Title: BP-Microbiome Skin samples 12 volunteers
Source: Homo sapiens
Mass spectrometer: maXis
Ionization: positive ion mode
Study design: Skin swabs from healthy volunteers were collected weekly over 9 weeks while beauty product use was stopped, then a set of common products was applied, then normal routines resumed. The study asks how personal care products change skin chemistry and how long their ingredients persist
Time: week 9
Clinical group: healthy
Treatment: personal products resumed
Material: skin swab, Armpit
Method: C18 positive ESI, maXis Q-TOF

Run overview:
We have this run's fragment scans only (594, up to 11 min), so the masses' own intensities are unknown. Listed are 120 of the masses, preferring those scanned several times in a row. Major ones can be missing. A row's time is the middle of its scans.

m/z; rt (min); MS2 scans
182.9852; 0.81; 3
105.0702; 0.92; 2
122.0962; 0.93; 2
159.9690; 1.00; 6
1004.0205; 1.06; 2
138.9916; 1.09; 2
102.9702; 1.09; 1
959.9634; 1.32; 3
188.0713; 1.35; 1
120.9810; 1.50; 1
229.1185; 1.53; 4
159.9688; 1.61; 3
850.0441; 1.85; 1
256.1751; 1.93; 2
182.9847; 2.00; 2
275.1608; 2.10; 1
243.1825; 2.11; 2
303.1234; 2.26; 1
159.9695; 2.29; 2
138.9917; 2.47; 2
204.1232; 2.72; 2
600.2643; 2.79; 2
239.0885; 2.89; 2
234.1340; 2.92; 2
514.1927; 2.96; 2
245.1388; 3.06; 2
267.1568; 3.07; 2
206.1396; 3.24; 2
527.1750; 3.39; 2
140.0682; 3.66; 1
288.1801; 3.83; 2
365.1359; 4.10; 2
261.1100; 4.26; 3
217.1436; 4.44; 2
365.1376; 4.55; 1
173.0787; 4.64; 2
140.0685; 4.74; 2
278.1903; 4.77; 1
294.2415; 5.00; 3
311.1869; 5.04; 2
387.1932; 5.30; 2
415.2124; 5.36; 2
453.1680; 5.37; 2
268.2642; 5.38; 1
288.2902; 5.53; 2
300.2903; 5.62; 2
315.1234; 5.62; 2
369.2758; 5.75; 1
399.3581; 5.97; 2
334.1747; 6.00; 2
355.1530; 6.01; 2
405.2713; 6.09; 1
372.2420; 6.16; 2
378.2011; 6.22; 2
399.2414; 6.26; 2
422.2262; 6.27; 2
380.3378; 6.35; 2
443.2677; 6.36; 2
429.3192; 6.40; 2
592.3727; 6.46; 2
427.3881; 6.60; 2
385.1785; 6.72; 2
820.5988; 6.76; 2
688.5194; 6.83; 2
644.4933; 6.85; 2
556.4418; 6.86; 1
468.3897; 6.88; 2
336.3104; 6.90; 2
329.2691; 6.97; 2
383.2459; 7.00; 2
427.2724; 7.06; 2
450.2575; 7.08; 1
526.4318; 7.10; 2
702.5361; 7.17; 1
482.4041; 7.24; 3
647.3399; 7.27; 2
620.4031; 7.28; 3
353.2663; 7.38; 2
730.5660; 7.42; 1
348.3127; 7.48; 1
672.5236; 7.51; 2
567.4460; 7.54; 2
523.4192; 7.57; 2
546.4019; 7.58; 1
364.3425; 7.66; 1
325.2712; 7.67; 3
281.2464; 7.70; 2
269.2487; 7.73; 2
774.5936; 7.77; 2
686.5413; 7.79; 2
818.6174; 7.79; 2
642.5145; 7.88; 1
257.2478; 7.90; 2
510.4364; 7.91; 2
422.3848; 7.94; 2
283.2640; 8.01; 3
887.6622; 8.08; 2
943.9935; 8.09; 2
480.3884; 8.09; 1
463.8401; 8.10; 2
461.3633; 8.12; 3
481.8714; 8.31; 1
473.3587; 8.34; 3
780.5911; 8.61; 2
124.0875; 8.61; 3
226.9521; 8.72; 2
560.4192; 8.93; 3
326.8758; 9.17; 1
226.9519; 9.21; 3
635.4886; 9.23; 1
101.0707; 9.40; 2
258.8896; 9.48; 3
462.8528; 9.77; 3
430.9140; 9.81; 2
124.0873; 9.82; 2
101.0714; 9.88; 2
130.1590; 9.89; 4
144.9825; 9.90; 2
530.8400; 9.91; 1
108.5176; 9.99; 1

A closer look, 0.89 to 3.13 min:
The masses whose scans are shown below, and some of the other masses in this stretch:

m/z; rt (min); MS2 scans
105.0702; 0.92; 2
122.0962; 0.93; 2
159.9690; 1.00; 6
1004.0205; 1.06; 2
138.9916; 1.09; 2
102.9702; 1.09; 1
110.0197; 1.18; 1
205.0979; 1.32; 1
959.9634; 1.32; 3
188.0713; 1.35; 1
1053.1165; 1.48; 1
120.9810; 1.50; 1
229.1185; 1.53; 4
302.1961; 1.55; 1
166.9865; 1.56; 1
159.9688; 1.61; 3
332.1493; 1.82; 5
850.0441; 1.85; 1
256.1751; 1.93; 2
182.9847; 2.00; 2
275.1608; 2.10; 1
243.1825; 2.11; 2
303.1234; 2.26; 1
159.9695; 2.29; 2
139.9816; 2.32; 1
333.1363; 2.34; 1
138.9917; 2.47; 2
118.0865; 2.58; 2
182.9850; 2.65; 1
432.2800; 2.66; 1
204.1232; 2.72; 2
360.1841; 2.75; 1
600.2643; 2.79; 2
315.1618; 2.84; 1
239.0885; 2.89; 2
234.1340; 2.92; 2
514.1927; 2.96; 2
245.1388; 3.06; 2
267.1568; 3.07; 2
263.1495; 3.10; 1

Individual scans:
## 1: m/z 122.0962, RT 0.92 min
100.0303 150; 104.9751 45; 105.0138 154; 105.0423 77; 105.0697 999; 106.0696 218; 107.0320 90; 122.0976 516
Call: Composition C8H12N+; not identified further. Confidence 1.00.
Assigned peaks: m/z 122.0976 precursor | m/z 105.0697 C8H9+ loss of NH3

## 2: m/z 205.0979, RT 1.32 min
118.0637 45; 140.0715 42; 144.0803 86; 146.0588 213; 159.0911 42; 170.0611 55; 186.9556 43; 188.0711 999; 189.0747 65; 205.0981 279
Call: Formula C11H12N2O2, ion [M+H]+. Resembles Tryptophan (c1cccc2c(CC(N)C(=O)O)c[nH]c12) but not peak for peak; possibly an isomer. Could also be O=C(O)CNCc1c[nH]c2ccccc12. Belongs to Organoheterocyclic compounds > Indoles and derivatives.
Assigned peaks: m/z 205.0981 precursor | m/z 188.0711 C11H10NO2+ loss of NH3 | m/z 170.0611 C11H8NO+ loss of H2O + NH3 | m/z 159.0911 C10H11N2+ loss of CH2O2 | m/z 146.0588 C9H8NO+ loss of C2H5NO | m/z 144.0803 C10H10N+ loss of CH3NO2 | m/z 118.0637 C8H8N+ loss of C3H5NO2

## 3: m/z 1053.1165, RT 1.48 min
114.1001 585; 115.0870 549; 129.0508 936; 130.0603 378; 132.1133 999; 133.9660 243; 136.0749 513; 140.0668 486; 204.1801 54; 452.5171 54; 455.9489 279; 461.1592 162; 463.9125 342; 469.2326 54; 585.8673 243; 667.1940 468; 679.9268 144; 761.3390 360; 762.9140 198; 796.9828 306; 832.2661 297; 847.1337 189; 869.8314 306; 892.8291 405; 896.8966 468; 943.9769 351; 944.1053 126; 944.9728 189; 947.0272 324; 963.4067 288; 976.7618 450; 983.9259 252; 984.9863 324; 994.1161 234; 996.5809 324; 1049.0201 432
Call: Low-mass fragments fit 132.1133 C5H14N3O+, 115.0870 C5H11N2O+. Formula: undetermined. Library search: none.

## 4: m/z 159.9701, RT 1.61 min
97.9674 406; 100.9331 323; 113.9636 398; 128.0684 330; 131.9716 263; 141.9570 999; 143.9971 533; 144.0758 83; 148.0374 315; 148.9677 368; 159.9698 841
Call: Tentative composition C4H2NO4S+. This scan alone may not settle the call.

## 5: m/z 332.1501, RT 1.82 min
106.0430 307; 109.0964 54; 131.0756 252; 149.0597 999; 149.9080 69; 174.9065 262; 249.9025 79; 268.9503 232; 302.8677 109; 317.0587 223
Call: Tentative composition C18H22NO5+.

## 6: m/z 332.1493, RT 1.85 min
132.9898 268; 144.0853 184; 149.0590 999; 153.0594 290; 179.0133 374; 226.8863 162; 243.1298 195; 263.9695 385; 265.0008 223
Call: Tentative composition C18H22NO5+.

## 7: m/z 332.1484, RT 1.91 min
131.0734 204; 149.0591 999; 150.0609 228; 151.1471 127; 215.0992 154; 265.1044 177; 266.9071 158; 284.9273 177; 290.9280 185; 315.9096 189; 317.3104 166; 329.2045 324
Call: Tentative composition C18H22NO5+. This scan alone may not settle the call. Some main peaks are unassigned, so the spectrum may be mixed.

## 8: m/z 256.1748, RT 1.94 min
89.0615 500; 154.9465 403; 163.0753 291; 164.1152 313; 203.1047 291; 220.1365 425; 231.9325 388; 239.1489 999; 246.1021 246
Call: Composition C10H26NO6+; not identified further. This scan alone may not settle the call. Some main peaks are unassigned, so the spectrum may be mixed.

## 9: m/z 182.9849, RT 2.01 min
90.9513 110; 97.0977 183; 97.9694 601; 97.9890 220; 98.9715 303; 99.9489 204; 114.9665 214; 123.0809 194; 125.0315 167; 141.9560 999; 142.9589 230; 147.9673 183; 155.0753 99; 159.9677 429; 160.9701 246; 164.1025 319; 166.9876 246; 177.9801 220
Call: Reads as inorganic or metal-containing ion. This scan alone may not settle the call. Confidence 0.78.

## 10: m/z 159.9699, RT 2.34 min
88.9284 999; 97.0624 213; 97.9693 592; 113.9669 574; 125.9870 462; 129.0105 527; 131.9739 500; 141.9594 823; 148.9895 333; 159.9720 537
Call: Losses from the precursor: H2O to 141.9594, CO to 131.9739. Formula: undetermined. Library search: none.

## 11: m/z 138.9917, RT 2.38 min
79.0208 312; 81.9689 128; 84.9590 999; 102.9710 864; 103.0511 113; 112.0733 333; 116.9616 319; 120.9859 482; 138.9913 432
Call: Reads as calcium adduct ion (CaCH7O5+). This scan alone may not settle the call. Confidence 0.84.

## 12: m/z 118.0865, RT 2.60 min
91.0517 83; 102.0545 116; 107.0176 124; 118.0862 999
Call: Tentative composition C5H12NO2+.

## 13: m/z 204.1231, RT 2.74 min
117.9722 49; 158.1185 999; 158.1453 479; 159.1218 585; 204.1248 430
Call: Composition C9H18NO4+; not identified further.

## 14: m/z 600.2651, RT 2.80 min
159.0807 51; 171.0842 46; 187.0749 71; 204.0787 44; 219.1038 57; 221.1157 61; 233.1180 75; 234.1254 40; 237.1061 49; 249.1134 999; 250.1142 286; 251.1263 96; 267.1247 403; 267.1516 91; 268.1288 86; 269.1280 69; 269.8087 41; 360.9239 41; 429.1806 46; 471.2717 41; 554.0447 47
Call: Composition C28H42NO13+; not identified further. Confidence 1.00. Class: Lignan glycosides.
Assigned peaks: m/z 251.1263 C14H19O4+ | m/z 249.1134 C14H17O4+ | m/z 233.1180 C14H17O3+ | m/z 221.1157 C13H17O3+ | m/z 187.0749 C12H11O2+ | m/z 159.0807 C11H11O+

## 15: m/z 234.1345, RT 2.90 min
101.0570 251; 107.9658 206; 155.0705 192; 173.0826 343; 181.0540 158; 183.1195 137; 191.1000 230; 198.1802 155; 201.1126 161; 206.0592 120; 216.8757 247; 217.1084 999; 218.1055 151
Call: Composition C10H20NO5+; not identified further. This scan alone may not settle the call. Some main peaks are unassigned, so the spectrum may be mixed.

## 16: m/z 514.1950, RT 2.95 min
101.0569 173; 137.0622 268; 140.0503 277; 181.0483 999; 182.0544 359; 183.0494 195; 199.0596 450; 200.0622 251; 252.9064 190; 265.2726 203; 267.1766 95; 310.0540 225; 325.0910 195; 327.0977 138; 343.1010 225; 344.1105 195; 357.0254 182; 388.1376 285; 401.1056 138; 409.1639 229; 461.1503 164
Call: Tentative composition C23H32NO12+. This scan alone may not settle the call. Confidence 0.87.
Assigned peaks: m/z 401.1056 C17H21O11+ loss of C6H11NO | m/z 388.1376 C20H22NO7+ | m/z 343.1010 C15H19O9+ loss of C8H13NO3 | m/z 325.0910 C15H17O8+ loss of C8H15NO4 | m/z 310.0540 C13H12NO8+ | m/z 199.0596 C9H11O5+ | m/z 183.0494 C5H11O7+ | m/z 181.0483 C9H9O4+

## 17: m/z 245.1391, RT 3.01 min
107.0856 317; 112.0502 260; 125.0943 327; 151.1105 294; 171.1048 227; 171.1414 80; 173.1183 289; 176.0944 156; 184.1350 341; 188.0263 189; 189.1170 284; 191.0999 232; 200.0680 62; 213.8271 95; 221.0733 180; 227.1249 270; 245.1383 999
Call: Composition C12H21O5+; not identified further. This scan alone may not settle the call. Some main peaks are unassigned, so the spectrum may be mixed.

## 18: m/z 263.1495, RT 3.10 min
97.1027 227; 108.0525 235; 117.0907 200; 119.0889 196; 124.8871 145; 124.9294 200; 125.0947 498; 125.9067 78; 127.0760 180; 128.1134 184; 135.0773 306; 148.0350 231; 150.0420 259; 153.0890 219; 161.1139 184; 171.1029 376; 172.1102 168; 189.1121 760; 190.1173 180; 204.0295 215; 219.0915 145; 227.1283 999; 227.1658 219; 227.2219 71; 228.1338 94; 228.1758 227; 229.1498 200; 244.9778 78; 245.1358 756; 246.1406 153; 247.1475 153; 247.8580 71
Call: Likely the lipid MG 9:1;O2 (C12H22O6, [M+H]+). Confidence 0.80.
Assigned peaks: m/z 245.1358 C12H21O5+ loss of H2O | m/z 227.1283 C12H19O4+ loss of 2 H2O | m/z 189.1121 C9H17O4+ loss of C3H6O2 | m/z 171.1029 C9H15O3+ loss of C3H8O3 | m/z 127.0760 C7H11O2+ loss of C5H12O4 | m/z 125.0947 C8H13O+ loss of C4H10O5 | m/z 117.0907 C6H13O2+ loss of C6H10O4

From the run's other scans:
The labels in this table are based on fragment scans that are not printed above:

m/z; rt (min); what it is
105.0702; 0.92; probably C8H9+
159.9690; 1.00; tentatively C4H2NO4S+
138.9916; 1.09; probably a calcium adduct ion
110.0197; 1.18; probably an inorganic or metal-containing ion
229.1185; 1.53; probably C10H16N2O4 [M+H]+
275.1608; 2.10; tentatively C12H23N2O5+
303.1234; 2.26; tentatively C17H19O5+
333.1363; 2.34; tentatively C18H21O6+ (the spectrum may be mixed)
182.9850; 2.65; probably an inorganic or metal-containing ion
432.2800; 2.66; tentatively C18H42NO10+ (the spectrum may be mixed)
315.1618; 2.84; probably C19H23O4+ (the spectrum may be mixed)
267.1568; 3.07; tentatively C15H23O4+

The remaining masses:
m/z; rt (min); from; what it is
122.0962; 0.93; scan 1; C8H12N+
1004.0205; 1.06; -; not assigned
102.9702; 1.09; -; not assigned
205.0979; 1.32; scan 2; tentatively Tryptophan or an isomer, C11H12N2O2 [M+H]+
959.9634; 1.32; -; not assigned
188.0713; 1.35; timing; probably [M+H-NH3]+ of the molecule that gives 205.0979 (tentatively Tryptophan or an isomer)
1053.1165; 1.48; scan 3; not assigned
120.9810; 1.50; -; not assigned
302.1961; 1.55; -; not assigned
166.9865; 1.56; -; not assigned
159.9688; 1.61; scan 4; tentatively C4H2NO4S+
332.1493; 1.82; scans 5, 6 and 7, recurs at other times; tentatively C18H22NO5+ (perhaps background, or a peak's tail)
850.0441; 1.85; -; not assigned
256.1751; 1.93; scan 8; probably C10H26NO6+ (the spectrum may be mixed)
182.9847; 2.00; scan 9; probably an inorganic or metal-containing ion
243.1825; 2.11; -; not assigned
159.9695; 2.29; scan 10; not assigned
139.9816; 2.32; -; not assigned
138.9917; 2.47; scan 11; probably a calcium adduct ion
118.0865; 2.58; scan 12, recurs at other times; tentatively C5H12NO2+ (perhaps background, or a peak's tail)
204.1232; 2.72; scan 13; probably C9H18NO4+
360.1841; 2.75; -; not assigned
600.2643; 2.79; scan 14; C28H42NO13+
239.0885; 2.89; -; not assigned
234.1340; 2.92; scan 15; probably C10H20NO5+ (the spectrum may be mixed)
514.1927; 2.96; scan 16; tentatively C23H32NO12+
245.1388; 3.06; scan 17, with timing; probably [M+H-H2O]+ of the molecule that gives 263.1495 (likely MG 9:1;O2)
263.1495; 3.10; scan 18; likely MG 9:1;O2, C12H22O6 [M+H]+

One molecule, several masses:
- At 1.32 min, 2 masses probably come from one molecule, tentatively Tryptophan or an isomer (C11H12N2O2): 205.0979 [M+H]+ and 188.0713 [M+H-NH3]+.
- At 3.10 min, 2 masses probably come from one molecule, likely MG 9:1;O2 (C12H22O6): 263.1495 [M+H]+ and 245.1388 [M+H-H2O]+.